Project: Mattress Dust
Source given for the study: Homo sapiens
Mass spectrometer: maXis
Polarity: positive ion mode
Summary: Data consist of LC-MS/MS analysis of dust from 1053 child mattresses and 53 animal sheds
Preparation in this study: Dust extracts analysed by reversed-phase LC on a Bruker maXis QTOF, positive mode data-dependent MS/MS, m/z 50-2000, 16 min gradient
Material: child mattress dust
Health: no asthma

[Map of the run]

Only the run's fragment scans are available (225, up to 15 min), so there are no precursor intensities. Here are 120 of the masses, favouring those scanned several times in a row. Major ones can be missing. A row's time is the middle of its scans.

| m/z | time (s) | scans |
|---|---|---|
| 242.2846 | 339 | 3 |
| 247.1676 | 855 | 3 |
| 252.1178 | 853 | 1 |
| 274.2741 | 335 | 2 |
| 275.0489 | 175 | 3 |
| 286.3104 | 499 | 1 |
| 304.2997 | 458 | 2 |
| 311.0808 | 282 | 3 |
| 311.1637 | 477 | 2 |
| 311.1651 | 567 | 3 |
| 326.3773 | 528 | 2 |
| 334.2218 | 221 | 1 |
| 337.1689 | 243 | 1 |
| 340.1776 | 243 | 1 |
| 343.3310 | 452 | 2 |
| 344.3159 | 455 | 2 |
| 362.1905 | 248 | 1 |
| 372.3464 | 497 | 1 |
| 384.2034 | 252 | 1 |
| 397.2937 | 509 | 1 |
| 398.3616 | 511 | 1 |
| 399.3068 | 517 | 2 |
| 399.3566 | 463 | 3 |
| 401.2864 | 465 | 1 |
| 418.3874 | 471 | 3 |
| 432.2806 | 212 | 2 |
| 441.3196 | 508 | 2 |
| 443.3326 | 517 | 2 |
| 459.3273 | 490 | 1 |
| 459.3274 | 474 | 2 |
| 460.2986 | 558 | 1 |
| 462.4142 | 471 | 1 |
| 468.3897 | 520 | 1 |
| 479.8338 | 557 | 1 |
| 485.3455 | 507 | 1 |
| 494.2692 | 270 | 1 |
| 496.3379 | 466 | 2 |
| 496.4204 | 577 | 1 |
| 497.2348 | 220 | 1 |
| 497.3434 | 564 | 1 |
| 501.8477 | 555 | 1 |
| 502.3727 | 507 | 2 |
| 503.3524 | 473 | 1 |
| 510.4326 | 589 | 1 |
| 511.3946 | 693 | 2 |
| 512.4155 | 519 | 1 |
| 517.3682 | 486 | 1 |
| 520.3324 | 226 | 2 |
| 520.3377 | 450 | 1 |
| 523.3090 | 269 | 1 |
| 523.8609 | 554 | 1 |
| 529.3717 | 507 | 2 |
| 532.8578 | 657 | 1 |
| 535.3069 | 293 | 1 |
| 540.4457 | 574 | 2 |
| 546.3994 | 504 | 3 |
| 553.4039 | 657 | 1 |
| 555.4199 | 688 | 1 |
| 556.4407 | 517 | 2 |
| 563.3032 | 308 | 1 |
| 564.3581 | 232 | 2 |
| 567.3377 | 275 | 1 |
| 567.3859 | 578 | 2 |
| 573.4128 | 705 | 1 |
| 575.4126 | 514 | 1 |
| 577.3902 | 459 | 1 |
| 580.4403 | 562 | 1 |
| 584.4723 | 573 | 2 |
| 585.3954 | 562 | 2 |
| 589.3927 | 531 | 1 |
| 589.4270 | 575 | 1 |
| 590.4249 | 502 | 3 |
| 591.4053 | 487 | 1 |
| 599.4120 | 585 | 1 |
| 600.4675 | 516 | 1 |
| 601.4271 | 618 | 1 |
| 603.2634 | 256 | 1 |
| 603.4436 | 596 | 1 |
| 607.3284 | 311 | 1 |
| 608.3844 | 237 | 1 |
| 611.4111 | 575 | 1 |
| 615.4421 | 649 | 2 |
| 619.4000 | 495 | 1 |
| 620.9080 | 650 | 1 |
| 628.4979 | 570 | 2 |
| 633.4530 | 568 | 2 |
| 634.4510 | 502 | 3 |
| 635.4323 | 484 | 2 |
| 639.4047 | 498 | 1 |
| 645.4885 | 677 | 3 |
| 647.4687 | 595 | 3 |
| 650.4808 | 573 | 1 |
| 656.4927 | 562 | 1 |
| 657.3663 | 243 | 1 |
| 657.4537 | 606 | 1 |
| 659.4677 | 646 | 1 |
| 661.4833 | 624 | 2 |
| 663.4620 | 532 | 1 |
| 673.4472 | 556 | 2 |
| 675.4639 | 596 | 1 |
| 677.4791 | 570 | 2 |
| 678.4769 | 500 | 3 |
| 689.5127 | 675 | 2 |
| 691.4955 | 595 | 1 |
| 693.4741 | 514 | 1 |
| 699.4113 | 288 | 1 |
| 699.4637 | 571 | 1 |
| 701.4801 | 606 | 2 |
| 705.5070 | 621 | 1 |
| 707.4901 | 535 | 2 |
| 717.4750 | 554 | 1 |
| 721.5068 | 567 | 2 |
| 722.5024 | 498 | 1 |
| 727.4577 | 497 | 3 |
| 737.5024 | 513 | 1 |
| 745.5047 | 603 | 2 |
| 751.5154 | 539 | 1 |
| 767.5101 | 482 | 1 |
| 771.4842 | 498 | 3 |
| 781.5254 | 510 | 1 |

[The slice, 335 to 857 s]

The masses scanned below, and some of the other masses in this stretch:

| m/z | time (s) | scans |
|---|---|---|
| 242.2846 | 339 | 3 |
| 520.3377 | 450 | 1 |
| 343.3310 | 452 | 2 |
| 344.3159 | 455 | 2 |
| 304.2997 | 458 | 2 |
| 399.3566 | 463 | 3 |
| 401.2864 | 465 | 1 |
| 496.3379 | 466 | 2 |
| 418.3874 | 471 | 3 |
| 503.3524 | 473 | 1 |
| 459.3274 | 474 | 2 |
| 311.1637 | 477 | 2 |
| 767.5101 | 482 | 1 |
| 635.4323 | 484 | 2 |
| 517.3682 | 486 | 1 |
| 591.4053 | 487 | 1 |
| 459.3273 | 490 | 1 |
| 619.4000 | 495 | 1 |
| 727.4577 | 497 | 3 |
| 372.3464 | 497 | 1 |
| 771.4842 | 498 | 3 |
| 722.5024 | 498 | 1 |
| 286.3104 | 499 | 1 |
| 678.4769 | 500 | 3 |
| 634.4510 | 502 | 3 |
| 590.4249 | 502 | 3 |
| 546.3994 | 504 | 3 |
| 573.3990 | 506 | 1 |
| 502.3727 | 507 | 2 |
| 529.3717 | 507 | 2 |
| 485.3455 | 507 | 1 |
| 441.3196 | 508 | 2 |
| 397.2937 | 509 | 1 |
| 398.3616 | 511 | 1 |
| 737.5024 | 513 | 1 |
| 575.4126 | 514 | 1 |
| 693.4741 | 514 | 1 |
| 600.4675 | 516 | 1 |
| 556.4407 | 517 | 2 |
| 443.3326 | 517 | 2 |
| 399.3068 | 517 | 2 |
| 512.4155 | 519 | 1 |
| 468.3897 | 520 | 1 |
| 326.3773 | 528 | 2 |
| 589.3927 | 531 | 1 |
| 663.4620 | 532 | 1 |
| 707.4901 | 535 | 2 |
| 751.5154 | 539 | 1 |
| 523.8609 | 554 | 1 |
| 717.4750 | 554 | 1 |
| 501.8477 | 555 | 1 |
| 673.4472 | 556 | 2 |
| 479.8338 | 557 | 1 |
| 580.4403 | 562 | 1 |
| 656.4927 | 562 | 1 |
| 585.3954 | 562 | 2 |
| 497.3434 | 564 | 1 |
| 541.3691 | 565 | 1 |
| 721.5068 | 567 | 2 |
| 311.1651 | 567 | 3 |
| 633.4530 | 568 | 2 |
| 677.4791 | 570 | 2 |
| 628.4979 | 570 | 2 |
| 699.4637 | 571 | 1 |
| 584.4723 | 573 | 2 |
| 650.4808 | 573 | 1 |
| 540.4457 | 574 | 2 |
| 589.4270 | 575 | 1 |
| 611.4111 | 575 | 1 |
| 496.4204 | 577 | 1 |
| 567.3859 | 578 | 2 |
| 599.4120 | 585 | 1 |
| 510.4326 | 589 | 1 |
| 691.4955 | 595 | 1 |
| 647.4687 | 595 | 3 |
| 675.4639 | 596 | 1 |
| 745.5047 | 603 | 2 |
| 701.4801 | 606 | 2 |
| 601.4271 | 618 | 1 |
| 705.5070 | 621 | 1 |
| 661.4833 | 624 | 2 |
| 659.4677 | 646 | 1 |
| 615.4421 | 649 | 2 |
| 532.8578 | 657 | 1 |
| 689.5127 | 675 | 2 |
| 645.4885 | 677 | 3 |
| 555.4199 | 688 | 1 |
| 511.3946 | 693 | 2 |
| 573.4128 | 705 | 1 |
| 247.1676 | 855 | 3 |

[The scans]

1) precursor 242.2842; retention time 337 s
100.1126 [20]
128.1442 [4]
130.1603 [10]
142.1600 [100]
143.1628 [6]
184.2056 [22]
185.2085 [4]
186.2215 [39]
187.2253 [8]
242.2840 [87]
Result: Tetrabutylammonium, CCCC[N+](CCCC)(CCCC)CCCC; C16H36N, [M]+. No standard was run.
Peak formulas, by exact mass:
  m/z 100.1126 C6H14N+ loss of C10H22
  m/z 128.1442 C8H18N+ loss of C8H18
  m/z 130.1603 C8H20N+ loss of C8H16
  m/z 142.1600 C9H20N+ loss of C7H16
  m/z 184.2056 C12H26N+ loss of C4H10
  m/z 186.2215 C12H28N+ loss of C4H8
  m/z 242.2840 C16H36N+ precursor
Ranked candidates for C16H36N [M]+:
  97% Tetrabutylammonium, CCCC[N+](CCCC)(CCCC)CCCC
  3% other

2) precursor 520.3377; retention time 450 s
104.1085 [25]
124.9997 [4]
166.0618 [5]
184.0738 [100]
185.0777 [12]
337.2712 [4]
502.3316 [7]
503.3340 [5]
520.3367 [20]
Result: [M+H]+ of LPC 18:2, C26H50NO7P; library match, given at the level the spectrum supports.
Peak formulas, by exact mass:
  m/z 104.1085 C5H14NO+
  m/z 124.9997 C2H6O4P+
  m/z 166.0618 C5H13NO3P+
  m/z 502.3316 C26H49NO6P+ loss of H2O
  m/z 520.3367 C26H51NO7P+ precursor

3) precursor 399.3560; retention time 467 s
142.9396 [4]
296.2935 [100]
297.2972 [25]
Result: C23H47N2O3+; most likely C23H46N2O3 as [M+H]+. No structure assigned. Likely class: Carboxylic acids and derivatives.
Peak formulas, by exact mass:
  m/z 296.2935 C19H38NO+ loss of C4H9NO2
Ranked candidates for C23H46N2O3 [M+H]+:
  30% pendecamaine, CCCCCCCCCCCCCCCC(=O)NCCC[N+](C)(C)CC(=O)[O-]
  70% other

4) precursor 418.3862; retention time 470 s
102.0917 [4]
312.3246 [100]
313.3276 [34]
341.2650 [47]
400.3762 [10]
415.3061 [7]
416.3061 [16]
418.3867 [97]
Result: Tentatively CCCCCCCCCCCCCCCCN(CCOCCO)CCOCCO or a related isomer (C24H51NO4, [M+H]+). This scan alone may not settle the call.
Peak formulas, by exact mass:
  m/z 102.0917 C5H12NO+
  m/z 312.3246 C20H42NO+ loss of C4H10O3
  m/z 400.3762 C24H50NO3+ loss of H2O
  m/z 418.3867 C24H52NO4+ precursor

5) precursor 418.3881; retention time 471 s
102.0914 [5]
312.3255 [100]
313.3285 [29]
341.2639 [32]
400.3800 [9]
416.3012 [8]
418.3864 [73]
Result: Tentatively CCCCCCCCCCCCCCCCN(CCOCCO)CCOCCO or a related isomer (C24H51NO4, [M+H]+). This scan alone may not settle the call.
Peak formulas, by exact mass:
  m/z 102.0914 C5H12NO+
  m/z 312.3255 C20H42NO+ loss of C4H10O3
  m/z 400.3800 C24H50NO3+ loss of H2O
  m/z 418.3864 C24H52NO4+ precursor

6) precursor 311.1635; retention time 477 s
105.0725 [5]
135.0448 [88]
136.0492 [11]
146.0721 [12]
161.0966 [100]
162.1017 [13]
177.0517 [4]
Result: Neutral formula C20H22O3 ([M+H]+); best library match Avobenzone, SMILES c1(C(C)(C)C)ccc(C(=O)CC(=O)c2ccc(OC)cc2)cc1.
Peak formulas, by exact mass:
  m/z 135.0448 C8H7O2+ methylenedioxybenzyl or methoxybenzoyl
  m/z 161.0966 C11H13O+ loss of C9H10O2

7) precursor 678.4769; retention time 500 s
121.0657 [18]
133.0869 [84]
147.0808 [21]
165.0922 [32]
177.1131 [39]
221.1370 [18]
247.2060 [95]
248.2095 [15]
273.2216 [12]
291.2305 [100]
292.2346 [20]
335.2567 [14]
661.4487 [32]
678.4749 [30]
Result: Tentatively CCCCCCCCCc1ccc(OCCOCCOCCOCCOCCOCCOCCOCCOCCOCCO)cc1 or a related isomer (C35H64O11, [M+NH4]+).
Peak formulas, by exact mass:
  m/z 121.0657 C8H9O+
  m/z 147.0808 C10H11O+
  m/z 165.0922 C10H13O2+
  m/z 177.1131 C8H17O4+
  m/z 221.1370 C10H21O5+
  m/z 247.2060 C17H27O+
  m/z 273.2216 C19H29O+
  m/z 291.2305 C19H31O2+
  m/z 335.2567 C21H35O3+
  m/z 661.4487 C35H65O11+ loss of NH3
  m/z 678.4749 C35H68NO11+ precursor
Ranked candidates for C35H64O11 [M+NH4]+:
  27% CCCCCCCCCc1ccc(OCCOCCOCCOCCOCCOCCOCCOCCOCCOCCO)cc1
  16% CCCCCCC(C)(C)c1ccc(OCCOCCOCCOCCOCCOCCOCCOCCOCCOCCO)cc1
  4% CC(C)CC(C)CC(C)c1ccc(OCCOCCOCCOCCOCCOCCOCCOCCOCCOCCO)cc1
  53% other

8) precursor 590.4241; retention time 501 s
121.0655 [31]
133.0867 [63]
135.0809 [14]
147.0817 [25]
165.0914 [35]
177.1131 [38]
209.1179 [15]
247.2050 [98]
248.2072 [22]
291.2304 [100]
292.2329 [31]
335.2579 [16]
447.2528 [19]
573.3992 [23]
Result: Tentatively CCCCCCCCCc1ccc(OCCOCCOCCOCCOCCOCCOCCOCCO)cc1 or a related isomer (C31H56O9, [M+NH4]+).
Peak formulas, by exact mass:
  m/z 121.0655 C8H9O+
  m/z 135.0809 C9H11O+
  m/z 147.0817 C10H11O+
  m/z 165.0914 C10H13O2+
  m/z 209.1179 C12H17O3+
  m/z 247.2050 C17H27O+
  m/z 291.2304 C19H31O2+
  m/z 573.3992 C31H57O9+ loss of NH3
Ranked candidates for C31H56O9 [M+NH4]+:
  19% CCCCCCC(C)(C)c1ccc(OCCOCCOCCOCCOCCOCCOCCOCCO)cc1
  19% CCCCCCCCCc1ccc(OCCOCCOCCOCCOCCOCCOCCOCCO)cc1
  62% other

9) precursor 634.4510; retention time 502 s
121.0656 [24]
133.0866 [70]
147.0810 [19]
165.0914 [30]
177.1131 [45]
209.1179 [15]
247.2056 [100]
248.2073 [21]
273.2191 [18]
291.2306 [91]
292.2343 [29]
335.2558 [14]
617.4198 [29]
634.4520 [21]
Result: Tentatively Nonoxynol-9, CCCCCCCCCc1ccc(OCCOCCOCCOCCOCCOCCOCCOCCOCCO)cc1 (C33H60O10, [M+NH4]+). Likely class: Phenol ethers.
Peak formulas, by exact mass:
  m/z 121.0656 C8H9O+
  m/z 147.0810 C10H11O+
  m/z 165.0914 C10H13O2+
  m/z 177.1131 C8H17O4+
  m/z 209.1179 C12H17O3+
  m/z 247.2056 C17H27O+
  m/z 273.2191 C19H29O+
  m/z 291.2306 C19H31O2+
  m/z 335.2558 C21H35O3+
  m/z 617.4198 C33H61O10+ loss of NH3
  m/z 634.4520 C33H64NO10+ precursor
Ranked candidates for C33H60O10 [M+NH4]+:
  53% Nonoxynol-9, CCCCCCCCCc1ccc(OCCOCCOCCOCCOCCOCCOCCOCCOCCO)cc1
  7% CCC(C)CCC(CC)c1ccc(OCCOCCOCCOCCOCCOCCOCCOCCOCCO)cc1
  6% CCC(C)CC(C)(CC)c1ccc(OCCOCCOCCOCCOCCOCCOCCOCCOCCO)cc1
  5% CCCCCCC(C)(C)c1ccc(OCCOCCOCCOCCOCCOCCOCCOCCOCCO)cc1
  29% other

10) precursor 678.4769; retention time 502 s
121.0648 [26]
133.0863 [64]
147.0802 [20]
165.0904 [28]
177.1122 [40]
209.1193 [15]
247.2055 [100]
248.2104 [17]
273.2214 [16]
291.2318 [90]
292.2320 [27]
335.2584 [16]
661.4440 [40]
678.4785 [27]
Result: C35H68NO11+; most likely C35H64O11 as [M+NH4]+. No structure assigned. This scan alone may not settle the call.
Peak formulas, by exact mass:
  m/z 121.0648 C8H9O+
  m/z 147.0802 C10H11O+
  m/z 165.0904 C10H13O2+
  m/z 177.1122 C8H17O4+
  m/z 247.2055 C17H27O+
  m/z 273.2214 C19H29O+
  m/z 291.2318 C19H31O2+
  m/z 335.2584 C21H35O3+
  m/z 661.4440 C35H65O11+ loss of NH3
  m/z 678.4785 C35H68NO11+ precursor
Ranked candidates for C35H64O11 [M+NH4]+:
  19% CCCCCCCCCc1ccc(OCCOCCOCCOCCOCCOCCOCCOCCOCCOCCO)cc1
  11% CCCCCCC(C)(C)c1ccc(OCCOCCOCCOCCOCCOCCOCCOCCOCCOCCO)cc1
  3% CC(C)CC(C)CC(C)c1ccc(OCCOCCOCCOCCOCCOCCOCCOCCOCCOCCO)cc1
  67% other

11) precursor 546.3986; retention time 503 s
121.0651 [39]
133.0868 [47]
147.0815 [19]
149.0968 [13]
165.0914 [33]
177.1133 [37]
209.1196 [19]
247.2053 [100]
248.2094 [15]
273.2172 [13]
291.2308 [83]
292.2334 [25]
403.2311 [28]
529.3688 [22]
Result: Tentatively CCCCCCCCCc1ccc(OCCOCCOCCOCCOCCOCCOCCO)cc1 or a related isomer (C29H52O8, [M+NH4]+).
Peak formulas, by exact mass:
  m/z 121.0651 C8H9O+
  m/z 147.0815 C10H11O+
  m/z 149.0968 C10H13O+
  m/z 165.0914 C10H13O2+
  m/z 247.2053 C17H27O+
  m/z 291.2308 C19H31O2+
  m/z 403.2311 C20H35O8+ loss of C9H21N
  m/z 529.3688 C29H53O8+ loss of NH3
Ranked candidates for C29H52O8 [M+NH4]+:
  21% CCCCCCCCCc1ccc(OCCOCCOCCOCCOCCOCCOCCO)cc1
  17% CCCCCCC(C)(C)c1ccc(OCCOCCOCCOCCOCCOCCOCCO)cc1
  62% other

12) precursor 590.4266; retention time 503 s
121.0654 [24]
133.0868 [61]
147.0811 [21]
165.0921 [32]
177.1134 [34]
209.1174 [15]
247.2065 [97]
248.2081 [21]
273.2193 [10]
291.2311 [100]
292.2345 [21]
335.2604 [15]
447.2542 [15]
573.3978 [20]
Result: Tentatively CCCCCCCCCc1ccc(OCCOCCOCCOCCOCCOCCOCCOCCO)cc1 or a related isomer (C31H56O9, [M+NH4]+). Likely class: Benzene and substituted derivatives.
Peak formulas, by exact mass:
  m/z 121.0654 C8H9O+
  m/z 147.0811 C10H11O+
  m/z 165.0921 C10H13O2+
  m/z 209.1174 C12H17O3+
  m/z 247.2065 C17H27O+
  m/z 273.2193 C19H29O+
  m/z 291.2311 C19H31O2+
  m/z 447.2542 C22H39O9+ loss of C9H21N
  m/z 573.3978 C31H57O9+ loss of NH3
Ranked candidates for C31H56O9 [M+NH4]+:
  19% CCCCCCC(C)(C)c1ccc(OCCOCCOCCOCCOCCOCCOCCOCCO)cc1
  19% CCCCCCCCCc1ccc(OCCOCCOCCOCCOCCOCCOCCOCCO)cc1
  62% other

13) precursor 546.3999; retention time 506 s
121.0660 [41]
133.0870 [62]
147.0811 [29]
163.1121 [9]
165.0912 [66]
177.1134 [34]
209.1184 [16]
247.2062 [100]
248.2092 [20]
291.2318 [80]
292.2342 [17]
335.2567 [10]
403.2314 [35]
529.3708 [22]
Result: Tentatively CCCCCCCCCc1ccc(OCCOCCOCCOCCOCCOCCOCCO)cc1 or a related isomer (C29H52O8, [M+NH4]+).
Peak formulas, by exact mass:
  m/z 121.0660 C8H9O+
  m/z 147.0811 C10H11O+
  m/z 163.1121 C11H15O+
  m/z 165.0912 C10H13O2+
  m/z 209.1184 C12H17O3+
  m/z 247.2062 C17H27O+
  m/z 291.2318 C19H31O2+
  m/z 403.2314 C20H35O8+ loss of C9H21N
  m/z 529.3708 C29H53O8+ loss of NH3
Ranked candidates for C29H52O8 [M+NH4]+:
  21% CCCCCCCCCc1ccc(OCCOCCOCCOCCOCCOCCOCCO)cc1
  17% CCCCCCC(C)(C)c1ccc(OCCOCCOCCOCCOCCOCCOCCO)cc1
  62% other

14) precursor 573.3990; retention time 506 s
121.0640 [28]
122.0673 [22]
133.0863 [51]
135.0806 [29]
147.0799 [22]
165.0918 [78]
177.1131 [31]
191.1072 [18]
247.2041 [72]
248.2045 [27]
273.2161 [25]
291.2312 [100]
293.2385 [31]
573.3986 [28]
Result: Comes out with scan 8, and the two masses fit one molecule, C31H56O9, as [M+NH4]+ there and [M+H]+ here. Tentatively CCCCCCCCCc1ccc(OCCOCCOCCOCCOCCOCCOCCOCCO)cc1 (C31H56O9, [M+H]+).
Peak formulas, by exact mass:
  m/z 121.0640 C8H9O+
  m/z 135.0806 C9H11O+
  m/z 147.0799 C10H11O+
  m/z 165.0918 C10H13O2+
  m/z 191.1072 C12H15O2+
  m/z 247.2041 C17H27O+
  m/z 291.2312 C19H31O2+
  m/z 573.3986 C31H57O9+ precursor
Ranked candidates for C31H56O9 [M+H]+:
  51% CCCCCCCCCc1ccc(OCCOCCOCCOCCOCCOCCOCCOCCO)cc1
  3% CCCCCCC(C)(C)c1ccc(OCCOCCOCCOCCOCCOCCOCCOCCO)cc1
  3% CCC(C)CCC(CC)c1ccc(OCCOCCOCCOCCOCCOCCOCCOCCO)cc1
  43% other

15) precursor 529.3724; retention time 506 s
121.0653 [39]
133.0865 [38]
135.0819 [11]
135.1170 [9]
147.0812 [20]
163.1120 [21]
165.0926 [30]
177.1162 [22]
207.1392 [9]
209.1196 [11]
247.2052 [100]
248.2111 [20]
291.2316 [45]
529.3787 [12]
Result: Elutes with scan 11, and the two masses fit one molecule, C29H52O8, as [M+NH4]+ there and [M+H]+ here. Tentatively CCCCCCCCCc1ccc(OCCOCCOCCOCCOCCOCCOCCO)cc1 or a related isomer (C29H52O8, [M+H]+).
Peak formulas, by exact mass:
  m/z 121.0653 C8H9O+
  m/z 135.0819 C9H11O+
  m/z 135.1170 C10H15+
  m/z 147.0812 C10H11O+
  m/z 163.1120 C11H15O+
  m/z 165.0926 C10H13O2+
  m/z 207.1392 C13H19O2+
  m/z 209.1196 C12H17O3+
  m/z 247.2052 C17H27O+
  m/z 291.2316 C19H31O2+
  m/z 529.3787 C29H53O8+ precursor
Ranked candidates for C29H52O8 [M+H]+:
  38% CCCCCCCCCc1ccc(OCCOCCOCCOCCOCCOCCOCCO)cc1
  7% CCCCCCC(C)(C)c1ccc(OCCOCCOCCOCCOCCOCCOCCO)cc1
  5% CCCCCCCCCc1ccccc1OCCOCCOCCOCCOCCOCCOCCO
  50% other

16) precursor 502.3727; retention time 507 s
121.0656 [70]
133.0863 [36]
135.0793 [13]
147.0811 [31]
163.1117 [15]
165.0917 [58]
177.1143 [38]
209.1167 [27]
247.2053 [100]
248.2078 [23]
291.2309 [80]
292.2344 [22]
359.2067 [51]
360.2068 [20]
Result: The ion is C27H52NO7+. Likely class: Benzene and substituted derivatives.
Peak formulas, by exact mass:
  m/z 121.0656 C8H9O+
  m/z 135.0793 C9H11O+
  m/z 147.0811 C10H11O+
  m/z 163.1117 C11H15O+
  m/z 165.0917 C10H13O2+
  m/z 209.1167 C12H17O3+
  m/z 247.2053 C17H27O+
  m/z 359.2067 C18H31O7+ loss of C9H21N

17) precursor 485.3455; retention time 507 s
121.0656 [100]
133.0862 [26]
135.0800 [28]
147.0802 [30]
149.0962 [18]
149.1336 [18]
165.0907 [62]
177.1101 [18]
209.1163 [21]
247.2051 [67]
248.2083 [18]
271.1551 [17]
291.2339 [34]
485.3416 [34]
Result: C27H49O7+; most likely C27H48O7 as [M+H]+. No structure assigned. Likely class: Phenol ethers.
Peak formulas, by exact mass:
  m/z 121.0656 C8H9O+
  m/z 135.0800 C9H11O+
  m/z 147.0802 C10H11O+
  m/z 149.0962 C10H13O+
  m/z 149.1336 C11H17+
  m/z 165.0907 C10H13O2+
  m/z 209.1163 C12H17O3+
  m/z 247.2051 C17H27O+
  m/z 271.1551 C14H23O5+
  m/z 291.2339 C19H31O2+ loss of C8H18O5
  m/z 485.3416 C27H49O7+ precursor
Ranked candidates for C27H48O7 [M+H]+:
  44% CCCCCCCCCc1ccc(OCCOCCOCCOCCOCCOCCO)cc1
  11% CCCCCCC(C)(C)c1ccc(OCCOCCOCCOCCOCCOCCO)cc1
  9% CCCCCCCCCc1ccccc1OCCOCCOCCOCCOCCOCCO
  5% CCC(C)CCC(CC)c1ccc(OCCOCCOCCOCCOCCOCCO)cc1
  31% other

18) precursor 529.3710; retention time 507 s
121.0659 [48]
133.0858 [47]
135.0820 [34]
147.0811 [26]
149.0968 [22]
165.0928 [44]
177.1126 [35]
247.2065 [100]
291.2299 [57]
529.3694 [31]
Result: Appears at about the same time as scan 11, and together they fit one molecule, C29H52O8, as [M+NH4]+ there and [M+H]+ here. The ion is then C29H53O8+.
Peak formulas, by exact mass:
  m/z 121.0659 C8H9O+
  m/z 135.0820 C9H11O+
  m/z 147.0811 C10H11O+
  m/z 149.0968 C10H13O+
  m/z 165.0928 C10H13O2+
  m/z 247.2065 C17H27O+
  m/z 291.2299 C19H31O2+
  m/z 529.3694 C29H53O8+ precursor

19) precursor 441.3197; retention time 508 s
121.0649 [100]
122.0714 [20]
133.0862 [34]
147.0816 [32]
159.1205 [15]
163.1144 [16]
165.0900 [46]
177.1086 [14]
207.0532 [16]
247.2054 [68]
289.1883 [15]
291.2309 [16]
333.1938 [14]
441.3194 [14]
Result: Tentatively CCCCCCCCCc1ccc(OCCOCCOCCOCCOCCO)cc1 or a related isomer (C25H44O6, [M+H]+). This scan alone may not settle the call.
Peak formulas, by exact mass:
  m/z 121.0649 C8H9O+
  m/z 147.0816 C10H11O+
  m/z 165.0900 C10H13O2+
  m/z 247.2054 C17H27O+ loss of C8H18O5
  m/z 291.2309 C19H31O2+ loss of C6H14O4
  m/z 441.3194 C25H45O6+ precursor
Ranked candidates for C25H44O6 [M+H]+:
  32% CCCCCCCCCc1ccc(OCCOCCOCCOCCOCCO)cc1
  3% CCCCCCC(C)(C)c1ccc(OCCOCCOCCOCCOCCO)cc1
  65% other

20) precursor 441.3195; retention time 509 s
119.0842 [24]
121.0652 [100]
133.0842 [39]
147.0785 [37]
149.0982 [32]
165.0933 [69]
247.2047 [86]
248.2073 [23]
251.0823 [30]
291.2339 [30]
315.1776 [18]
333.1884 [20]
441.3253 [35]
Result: Tentatively CCCCCCCCCc1ccc(OCCOCCOCCOCCOCCO)cc1 or a related isomer (C25H44O6, [M+H]+). This scan alone may not settle the call.
Peak formulas, by exact mass:
  m/z 119.0842 C9H11+
  m/z 121.0652 C8H9O+
  m/z 147.0785 C10H11O+
  m/z 247.2047 C17H27O+ loss of C8H18O5
  m/z 291.2339 C19H31O2+ loss of C6H14O4
  m/z 315.1776 C16H27O6+ loss of C9H18
  m/z 441.3253 C25H45O6+ precursor
Ranked candidates for C25H44O6 [M+H]+:
  32% CCCCCCCCCc1ccc(OCCOCCOCCOCCOCCO)cc1
  3% CCCCCCC(C)(C)c1ccc(OCCOCCOCCOCCOCCO)cc1
  65% other

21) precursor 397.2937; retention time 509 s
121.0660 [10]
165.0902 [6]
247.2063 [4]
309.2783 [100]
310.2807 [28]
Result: Tentative composition C23H41O5+.
Peak formulas, by exact mass:
  m/z 121.0660 C8H9O+
  m/z 165.0902 C10H13O2+
  m/z 247.2063 C17H27O+ loss of C6H14O4
  m/z 309.2783 C20H37O2+ loss of C3H4O3
Ranked candidates for C23H40O5 [M+H]+:
  50% nonoxynol 4, CCCCCCCCCc1ccc(OCCOCCOCCOCCO)cc1
  50% other

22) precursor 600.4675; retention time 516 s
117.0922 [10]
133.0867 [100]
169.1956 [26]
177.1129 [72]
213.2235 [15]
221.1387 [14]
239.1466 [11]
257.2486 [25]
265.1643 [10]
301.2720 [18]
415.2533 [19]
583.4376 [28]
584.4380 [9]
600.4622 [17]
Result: Tentatively Polidocanol, CCCCCCCCCCCCOCCOCCOCCOCCOCCOCCOCCOCCOCCO or a related isomer (C30H62O10, [M+NH4]+). Likely class: Organooxygen compounds.
Peak formulas, by exact mass:
  m/z 117.0922 C6H13O2+
  m/z 169.1956 C12H25+
  m/z 177.1129 C8H17O4+
  m/z 213.2235 C14H29O+
  m/z 221.1387 C10H21O5+
  m/z 239.1466 C10H23O6+
  m/z 257.2486 C16H33O2+
  m/z 265.1643 C12H25O6+
  m/z 301.2720 C18H37O3+
  m/z 415.2533 C18H39O10+ loss of C12H27N
  m/z 583.4376 C30H63O10+ loss of NH3
  m/z 600.4622 C30H66NO10+ precursor

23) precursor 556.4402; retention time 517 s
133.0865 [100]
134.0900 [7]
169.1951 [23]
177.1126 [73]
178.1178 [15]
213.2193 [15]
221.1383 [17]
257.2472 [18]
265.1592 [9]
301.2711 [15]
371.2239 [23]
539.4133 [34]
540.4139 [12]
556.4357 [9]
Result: Tentatively Octaethylene glycol monododecyl ether, CCCCCCCCCCCCOCCOCCOCCOCCOCCOCCOCCOCCO or a related isomer (C28H58O9, [M+NH4]+). Likely class: Organooxygen compounds.
Peak formulas, by exact mass:
  m/z 169.1951 C12H25+
  m/z 177.1126 C8H17O4+
  m/z 213.2193 C14H29O+
  m/z 221.1383 C10H21O5+
  m/z 257.2472 C16H33O2+
  m/z 301.2711 C18H37O3+
  m/z 371.2239 C16H35O9+ loss of C12H27N
  m/z 539.4133 C28H59O9+ loss of NH3
  m/z 556.4357 C28H62NO9+ precursor

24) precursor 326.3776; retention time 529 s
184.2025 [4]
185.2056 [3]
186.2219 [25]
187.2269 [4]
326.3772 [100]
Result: The ion is C22H48N+. Likely class: Organonitrogen compounds. This scan alone may not settle the call.
Peak formulas, by exact mass:
  m/z 186.2219 C12H28N+ loss of C10H20
  m/z 326.3772 C22H48N+ precursor

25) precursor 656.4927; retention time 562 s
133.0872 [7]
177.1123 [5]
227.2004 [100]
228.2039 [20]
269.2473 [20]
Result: Tentatively CCCCCCCCCCCC(=O)OCCOCCOCCOCCOCCOCCOCCOCCOCCOC(C)C or a related isomer (C33H66O11, [M+NH4]+). Likely class: Fatty Acyls.
Peak formulas, by exact mass:
  m/z 177.1123 C8H17O4+
  m/z 227.2004 C14H27O2+
  m/z 269.2473 C17H33O2+

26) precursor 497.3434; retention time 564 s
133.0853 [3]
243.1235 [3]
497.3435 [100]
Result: Tentative composition C26H50NaO7+. This ion alone may not settle the call.
Peak formulas, by exact mass:
  m/z 243.1235 C12H19O5+
  m/z 497.3435 C26H50NaO7+ precursor

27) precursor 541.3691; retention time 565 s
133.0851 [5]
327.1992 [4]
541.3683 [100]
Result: Tentative composition C28H54NaO8+. This ion alone may not settle the call.
Peak formulas, by exact mass:
  m/z 327.1992 C14H31O8+
  m/z 541.3683 C28H54NaO8+ precursor

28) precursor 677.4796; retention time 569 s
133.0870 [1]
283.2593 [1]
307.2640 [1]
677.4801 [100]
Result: Tentatively CCCCCCCCCCCCCCOCCOCCOCCOCCOCCOCCOCCOCCOCCOCCO or a related isomer (C34H70O11, [M+Na]+). Likely class: Organooxygen compounds. This ion alone may not settle the call.

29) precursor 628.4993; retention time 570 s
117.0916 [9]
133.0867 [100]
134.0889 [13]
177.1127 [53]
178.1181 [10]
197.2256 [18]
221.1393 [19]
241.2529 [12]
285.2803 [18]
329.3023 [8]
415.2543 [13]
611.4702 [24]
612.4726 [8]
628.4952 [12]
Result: C32H70NO10+; most likely C32H66O10 as [M+NH4]+. No structure assigned. Likely class: Organooxygen compounds.
Peak formulas, by exact mass:
  m/z 117.0916 C6H13O2+
  m/z 177.1127 C8H17O4+
  m/z 197.2256 C14H29+
  m/z 221.1393 C10H21O5+
  m/z 241.2529 C16H33O+
  m/z 285.2803 C18H37O2+
  m/z 329.3023 C20H41O3+
  m/z 415.2543 C18H39O10+
  m/z 611.4702 C32H67O10+ loss of NH3
  m/z 628.4952 C32H70NO10+ precursor
Ranked candidates for C32H66O10 [M+NH4]+:
  49% CCCCCCCCCCCCCCOCCOCCOCCOCCOCCOCCOCCOCCOCCO
  51% other

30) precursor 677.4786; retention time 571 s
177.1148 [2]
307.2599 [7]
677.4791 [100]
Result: Tentatively CCCCCCCCCCCCCCOCCOCCOCCOCCOCCOCCOCCOCCOCCOCCO or a related isomer (C34H70O11, [M+Na]+). Likely class: Organooxygen compounds. This ion alone may not settle the call.

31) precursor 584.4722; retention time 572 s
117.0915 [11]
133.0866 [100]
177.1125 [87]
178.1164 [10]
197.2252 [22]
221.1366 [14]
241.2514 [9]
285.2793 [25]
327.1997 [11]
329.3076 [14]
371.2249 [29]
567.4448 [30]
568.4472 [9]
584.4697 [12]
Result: Tentatively CCCCCCCCCCCCCCOCCOCCOCCOCCOCCOCCOCCOCCO or a related isomer (C30H62O9, [M+NH4]+). Likely class: Organooxygen compounds.
Peak formulas, by exact mass:
  m/z 117.0915 C6H13O2+
  m/z 177.1125 C8H17O4+
  m/z 197.2252 C14H29+
  m/z 221.1366 C10H21O5+
  m/z 241.2514 C16H33O+
  m/z 285.2793 C18H37O2+
  m/z 327.1997 C14H31O8+
  m/z 371.2249 C16H35O9+
  m/z 567.4448 C30H63O9+ loss of NH3
  m/z 584.4697 C30H66NO9+ precursor

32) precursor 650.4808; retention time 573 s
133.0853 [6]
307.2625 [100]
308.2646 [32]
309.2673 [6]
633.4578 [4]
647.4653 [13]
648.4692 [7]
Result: The ion is C32H69NNaO10+. This ion alone may not settle the call.
Peak formulas, by exact mass:
  m/z 633.4578 C32H66NaO10+ loss of NH3

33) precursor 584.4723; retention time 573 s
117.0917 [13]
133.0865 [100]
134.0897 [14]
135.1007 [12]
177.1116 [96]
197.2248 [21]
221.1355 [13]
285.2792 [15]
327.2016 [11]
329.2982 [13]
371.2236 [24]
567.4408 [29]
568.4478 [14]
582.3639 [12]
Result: Tentatively CCCCCCCCCCCCCCOCCOCCOCCOCCOCCOCCOCCOCCO or a related isomer (C30H62O9, [M+NH4]+).
Peak formulas, by exact mass:
  m/z 117.0917 C6H13O2+
  m/z 135.1007 C6H15O3+
  m/z 177.1116 C8H17O4+
  m/z 197.2248 C14H29+
  m/z 285.2792 C18H37O2+
  m/z 327.2016 C14H31O8+
  m/z 371.2236 C16H35O9+
  m/z 567.4408 C30H63O9+ loss of NH3
  m/z 568.4478 C29H62NO9+ loss of CH4

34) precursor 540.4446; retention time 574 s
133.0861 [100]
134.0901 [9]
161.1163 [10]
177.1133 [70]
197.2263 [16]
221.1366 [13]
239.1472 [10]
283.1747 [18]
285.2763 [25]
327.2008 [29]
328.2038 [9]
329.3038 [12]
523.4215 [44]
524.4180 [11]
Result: C28H62NO8+; most likely C28H58O8 as [M+NH4]+. No structure assigned. Likely class: Organooxygen compounds. This scan alone may not settle the call.
Peak formulas, by exact mass:
  m/z 161.1163 C8H17O3+
  m/z 197.2263 C14H29+
  m/z 239.1472 C10H23O6+
  m/z 283.1747 C12H27O7+
  m/z 285.2763 C18H37O2+
  m/z 327.2008 C14H31O8+
  m/z 523.4215 C28H59O8+ loss of NH3
  m/z 524.4180 C27H58NO8+ loss of CH4
Ranked candidates for C28H58O8 [M+NH4]+:
  36% CCCCCCCCCCCCCCOCCOCCOCCOCCOCCOCCOCCO
  64% other

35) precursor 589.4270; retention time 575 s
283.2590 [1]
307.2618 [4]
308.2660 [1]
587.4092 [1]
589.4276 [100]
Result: Appears at about the same time as scan 31, and together they fit one molecule, C30H62O9, as [M+NH4]+ there and [M+Na]+ here. Tentatively CCCCCCCCCCCCCCOCCOCCOCCOCCOCCOCCOCCOCCO or a related isomer (C30H62O9, [M+Na]+). This scan alone may not settle the call.

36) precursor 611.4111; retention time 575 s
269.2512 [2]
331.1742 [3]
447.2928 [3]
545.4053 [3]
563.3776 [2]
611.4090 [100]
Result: Appears at about the same time as scan 31, and the two masses fit one molecule, C30H62O9, as [M+NH4]+ there and [M+2Na-H]+ here. From this scan alone: Tentative composition C32H60NaO9+. This ion alone may not settle the call.

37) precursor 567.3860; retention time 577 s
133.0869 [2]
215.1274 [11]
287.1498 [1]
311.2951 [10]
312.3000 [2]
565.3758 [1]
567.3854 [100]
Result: Elutes with scan 34, and the two masses fit one molecule, C28H58O8, as [M+NH4]+ there and [M+2Na-H]+ here. From this scan alone: Candidate ion formulas, none certain: C32H55O8+ 0.27. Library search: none.

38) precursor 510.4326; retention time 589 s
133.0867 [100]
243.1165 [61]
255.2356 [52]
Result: Tentative composition C27H60NO7+. This scan alone may not settle the call.

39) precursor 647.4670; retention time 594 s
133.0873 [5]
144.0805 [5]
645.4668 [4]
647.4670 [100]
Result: Tentative composition C33H68NaO10+. This scan alone may not settle the call.

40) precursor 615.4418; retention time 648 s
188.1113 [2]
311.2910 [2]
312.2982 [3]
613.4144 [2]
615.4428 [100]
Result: The ion is C32H64NaO9+. This ion alone may not settle the call.

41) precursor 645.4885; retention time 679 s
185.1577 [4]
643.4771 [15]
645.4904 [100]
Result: Tentative composition C34H70NaO9+. This ion alone may not settle the call.

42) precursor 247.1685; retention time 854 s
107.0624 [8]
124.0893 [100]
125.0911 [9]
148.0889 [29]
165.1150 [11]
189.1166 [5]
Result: Possibly a dimer of the ion at 124.0893. Candidate ion formulas, none certain: C16H23O2+ 0.60. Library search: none.

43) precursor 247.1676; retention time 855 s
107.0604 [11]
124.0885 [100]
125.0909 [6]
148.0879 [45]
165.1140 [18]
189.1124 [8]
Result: Tentative composition C12H19N6+.
Peak formulas, by exact mass:
  m/z 107.0604 C6H7N2+ loss of C6H12N4
  m/z 124.0885 C6H10N3+ loss of C6H9N3
  m/z 148.0879 C8H10N3+ loss of C4H9N3
  m/z 165.1140 C8H13N4+ loss of C4H6N2
  m/z 189.1124 C10H13N4+ loss of C2H6N2

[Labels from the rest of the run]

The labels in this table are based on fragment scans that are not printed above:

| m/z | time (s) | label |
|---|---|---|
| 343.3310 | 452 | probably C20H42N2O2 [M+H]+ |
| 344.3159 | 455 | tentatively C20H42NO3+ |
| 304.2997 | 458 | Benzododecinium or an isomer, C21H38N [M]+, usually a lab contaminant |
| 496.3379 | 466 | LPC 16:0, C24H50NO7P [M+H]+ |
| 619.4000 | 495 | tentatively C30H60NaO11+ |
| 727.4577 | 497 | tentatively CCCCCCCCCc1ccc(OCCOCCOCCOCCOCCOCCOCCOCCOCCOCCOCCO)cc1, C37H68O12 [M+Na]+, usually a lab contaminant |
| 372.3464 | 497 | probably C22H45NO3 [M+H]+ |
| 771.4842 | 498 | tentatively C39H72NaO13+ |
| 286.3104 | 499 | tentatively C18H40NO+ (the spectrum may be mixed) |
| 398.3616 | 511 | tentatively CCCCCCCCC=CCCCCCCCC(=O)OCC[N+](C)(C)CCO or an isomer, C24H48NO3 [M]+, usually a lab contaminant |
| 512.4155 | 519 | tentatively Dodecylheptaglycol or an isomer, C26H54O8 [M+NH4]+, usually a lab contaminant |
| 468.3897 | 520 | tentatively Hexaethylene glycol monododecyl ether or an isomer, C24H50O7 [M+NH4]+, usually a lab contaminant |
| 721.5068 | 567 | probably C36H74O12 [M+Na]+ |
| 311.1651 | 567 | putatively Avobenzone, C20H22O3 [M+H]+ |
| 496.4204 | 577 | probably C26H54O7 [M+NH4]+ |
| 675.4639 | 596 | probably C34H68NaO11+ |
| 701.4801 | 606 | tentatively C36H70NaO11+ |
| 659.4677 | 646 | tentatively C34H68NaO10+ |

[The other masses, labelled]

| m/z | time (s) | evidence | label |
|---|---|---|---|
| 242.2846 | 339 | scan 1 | Tetrabutylammonium, C16H36N [M]+, usually a lab contaminant |
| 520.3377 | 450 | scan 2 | putatively LPC 18:2, C26H50NO7P [M+H]+ |
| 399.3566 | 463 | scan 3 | probably C23H46N2O3 [M+H]+ |
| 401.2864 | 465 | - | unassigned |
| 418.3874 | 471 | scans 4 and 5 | tentatively CCCCCCCCCCCCCCCCN(CCOCCO)CCOCCO or an isomer, C24H51NO4 [M+H]+, usually a lab contaminant |
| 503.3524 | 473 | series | probably an ethoxylated polymer, one of a series 44.026 Da apart in neutral mass |
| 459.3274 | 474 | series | probably an ethoxylated polymer, one of a series 44.026 Da apart in neutral mass |
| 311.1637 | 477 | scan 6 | putatively Avobenzone, C20H22O3 [M+H]+ |
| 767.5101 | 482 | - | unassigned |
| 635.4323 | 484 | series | probably an ethoxylated polymer, one of a series 44.026 Da apart in neutral mass |
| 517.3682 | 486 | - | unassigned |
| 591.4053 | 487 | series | probably an ethoxylated polymer, one of a series 44.026 Da apart in neutral mass |
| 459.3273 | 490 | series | probably an ethoxylated polymer, one of a series 44.026 Da apart in neutral mass |
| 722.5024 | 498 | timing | probably [M+NH4]+ of the molecule that gives 727.4577 (C37H68O12), usually a lab contaminant |
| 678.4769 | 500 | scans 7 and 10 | tentatively CCCCCCCCCc1ccc(OCCOCCOCCOCCOCCOCCOCCOCCOCCOCCO)cc1 or an isomer, C35H64O11 [M+NH4]+, usually a lab contaminant |
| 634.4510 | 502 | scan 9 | tentatively Nonoxynol-9, C33H60O10 [M+NH4]+, usually a lab contaminant |
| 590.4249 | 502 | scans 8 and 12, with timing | probably [M+NH4]+ of the molecule that gives 573.3990 (tentatively CCCCCCCCCc1ccc(OCCOCCOCCOCCOCCOCCOCCOCCO)cc1), usually a lab contaminant |
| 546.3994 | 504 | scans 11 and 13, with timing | probably [M+NH4]+ of the molecule that gives 529.3717 (tentatively CCCCCCCCCc1ccc(OCCOCCOCCOCCOCCOCCOCCO)cc1 or an isomer), usually a lab contaminant |
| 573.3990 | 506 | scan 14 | tentatively CCCCCCCCCc1ccc(OCCOCCOCCOCCOCCOCCOCCOCCO)cc1, C31H56O9 [M+H]+, usually a lab contaminant |
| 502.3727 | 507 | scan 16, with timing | probably [M+NH4]+ of the molecule that gives 485.3455 (C27H48O7), in a PEG-type series, so probably a contaminant |
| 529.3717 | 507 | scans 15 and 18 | tentatively CCCCCCCCCc1ccc(OCCOCCOCCOCCOCCOCCOCCO)cc1 or an isomer, C29H52O8 [M+H]+, usually a lab contaminant |
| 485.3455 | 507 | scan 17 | probably C27H48O7 [M+H]+, in a PEG-type series, so probably a contaminant |
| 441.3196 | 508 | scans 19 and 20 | tentatively CCCCCCCCCc1ccc(OCCOCCOCCOCCOCCO)cc1 or an isomer, C25H44O6 [M+H]+, usually a lab contaminant |
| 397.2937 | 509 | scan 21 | tentatively C23H41O5+, in a PEG-type series, so probably a contaminant |
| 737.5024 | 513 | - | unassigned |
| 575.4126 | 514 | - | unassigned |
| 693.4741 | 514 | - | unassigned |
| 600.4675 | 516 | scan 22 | tentatively Polidocanol or an isomer, C30H62O10 [M+NH4]+, usually a lab contaminant |
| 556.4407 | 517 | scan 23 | tentatively Octaethylene glycol monododecyl ether or an isomer, C28H58O9 [M+NH4]+, usually a lab contaminant |
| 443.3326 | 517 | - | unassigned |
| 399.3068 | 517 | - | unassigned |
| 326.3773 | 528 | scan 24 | probably C22H48N+ |
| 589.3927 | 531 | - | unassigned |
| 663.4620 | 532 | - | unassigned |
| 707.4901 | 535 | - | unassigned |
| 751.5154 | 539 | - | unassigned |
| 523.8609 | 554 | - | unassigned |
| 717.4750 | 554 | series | probably an ethoxylated polymer, one of a series 44.026 Da apart in neutral mass |
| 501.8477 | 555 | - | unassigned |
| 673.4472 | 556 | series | probably an ethoxylated polymer, one of a series 44.026 Da apart in neutral mass |
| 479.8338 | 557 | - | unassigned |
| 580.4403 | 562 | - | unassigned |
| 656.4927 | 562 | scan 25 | tentatively CCCCCCCCCCCC(=O)OCCOCCOCCOCCOCCOCCOCCOCCOCCOC(C)C or an isomer, C33H66O11 [M+NH4]+, usually a lab contaminant |
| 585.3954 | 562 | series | probably an ethoxylated polymer, one of a series 44.026 Da apart in neutral mass |
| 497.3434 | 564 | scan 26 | tentatively C26H50NaO7+, in a PEG-type series, so probably a contaminant |
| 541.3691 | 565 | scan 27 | tentatively C28H54NaO8+, in a PEG-type series, so probably a contaminant |
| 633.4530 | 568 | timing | probably [M+Na]+ of the molecule that gives 628.4979 (C32H66O10) |
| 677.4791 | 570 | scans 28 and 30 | tentatively CCCCCCCCCCCCCCOCCOCCOCCOCCOCCOCCOCCOCCOCCOCCO or an isomer, C34H70O11 [M+Na]+, usually a lab contaminant |
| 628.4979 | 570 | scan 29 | probably C32H66O10 [M+NH4]+ |
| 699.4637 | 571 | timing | probably [M+2Na-H]+ of the molecule that gives 677.4791 (C34H70O11), usually a lab contaminant |
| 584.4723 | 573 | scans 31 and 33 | tentatively CCCCCCCCCCCCCCOCCOCCOCCOCCOCCOCCOCCOCCO or an isomer, C30H62O9 [M+NH4]+, usually a lab contaminant |
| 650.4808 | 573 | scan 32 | probably C32H69NNaO10+ |
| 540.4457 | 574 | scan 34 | probably C28H58O8 [M+NH4]+ |
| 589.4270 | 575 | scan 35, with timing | probably [M+Na]+ of the molecule that gives 584.4723 (tentatively CCCCCCCCCCCCCCOCCOCCOCCOCCOCCOCCOCCOCCO or an isomer), usually a lab contaminant |
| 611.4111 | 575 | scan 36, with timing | tentatively C32H60NaO9+, though it may just be [M+2Na-H]+ of the molecule that gives 584.4723 (tentatively CCCCCCCCCCCCCCOCCOCCOCCOCCOCCOCCOCCOCCO or an isomer), usually a lab contaminant |
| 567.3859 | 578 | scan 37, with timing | probably [M+2Na-H]+ of the molecule that gives 540.4457 (C28H58O8) |
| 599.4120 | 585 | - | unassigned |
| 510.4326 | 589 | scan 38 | tentatively C27H60NO7+ |
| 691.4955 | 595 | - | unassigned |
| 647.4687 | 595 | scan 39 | tentatively C33H68NaO10+ |
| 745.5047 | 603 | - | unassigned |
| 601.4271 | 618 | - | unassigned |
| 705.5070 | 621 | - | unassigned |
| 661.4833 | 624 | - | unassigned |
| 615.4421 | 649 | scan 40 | probably C32H64NaO9+ |
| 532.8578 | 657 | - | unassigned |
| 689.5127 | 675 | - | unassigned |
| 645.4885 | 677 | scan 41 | tentatively C34H70NaO9+ |
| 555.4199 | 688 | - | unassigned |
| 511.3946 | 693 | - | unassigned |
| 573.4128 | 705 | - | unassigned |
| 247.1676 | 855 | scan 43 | tentatively C12H19N6+ |

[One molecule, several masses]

- At 497 s, 2 masses probably come from one molecule, tentatively CCCCCCCCCc1ccc(OCCOCCOCCOCCOCCOCCOCCOCCOCCOCCOCCO)cc1 (C37H68O12), usually a lab contaminant: 727.4577 [M+Na]+ and 722.5024 [M+NH4]+.
- At 506 s, 2 masses probably come from one molecule, tentatively CCCCCCCCCc1ccc(OCCOCCOCCOCCOCCOCCOCCOCCO)cc1 (C31H56O9), usually a lab contaminant: 573.3990 [M+H]+ and 590.4249 [M+NH4]+.
- At 507 s, 2 masses probably come from one molecule, tentatively CCCCCCCCCc1ccc(OCCOCCOCCOCCOCCOCCOCCO)cc1 or an isomer (C29H52O8), usually a lab contaminant: 529.3717 [M+H]+ and 546.3994 [M+NH4]+.
- At 507 s, 2 masses probably come from one molecule, C27H48O7, in a PEG-type series, so probably a contaminant: 485.3455 [M+H]+ and 502.3727 [M+NH4]+.
- At 570 s, 2 masses probably come from one molecule, tentatively CCCCCCCCCCCCCCOCCOCCOCCOCCOCCOCCOCCOCCOCCOCCO or an isomer (C34H70O11), usually a lab contaminant: 677.4791 [M+Na]+ and 699.4637 [M+2Na-H]+.
- At 570 s, 2 masses probably come from one molecule, C32H66O10: 628.4979 [M+NH4]+ and 633.4530 [M+Na]+.
- At 573 s, 2 masses probably come from one molecule, tentatively CCCCCCCCCCCCCCOCCOCCOCCOCCOCCOCCOCCOCCO or an isomer (C30H62O9), usually a lab contaminant: 584.4723 [M+NH4]+ and 589.4270 [M+Na]+.
- At 574 s, 2 masses probably come from one molecule, C28H58O8: 540.4457 [M+NH4]+ and 567.3859 [M+2Na-H]+.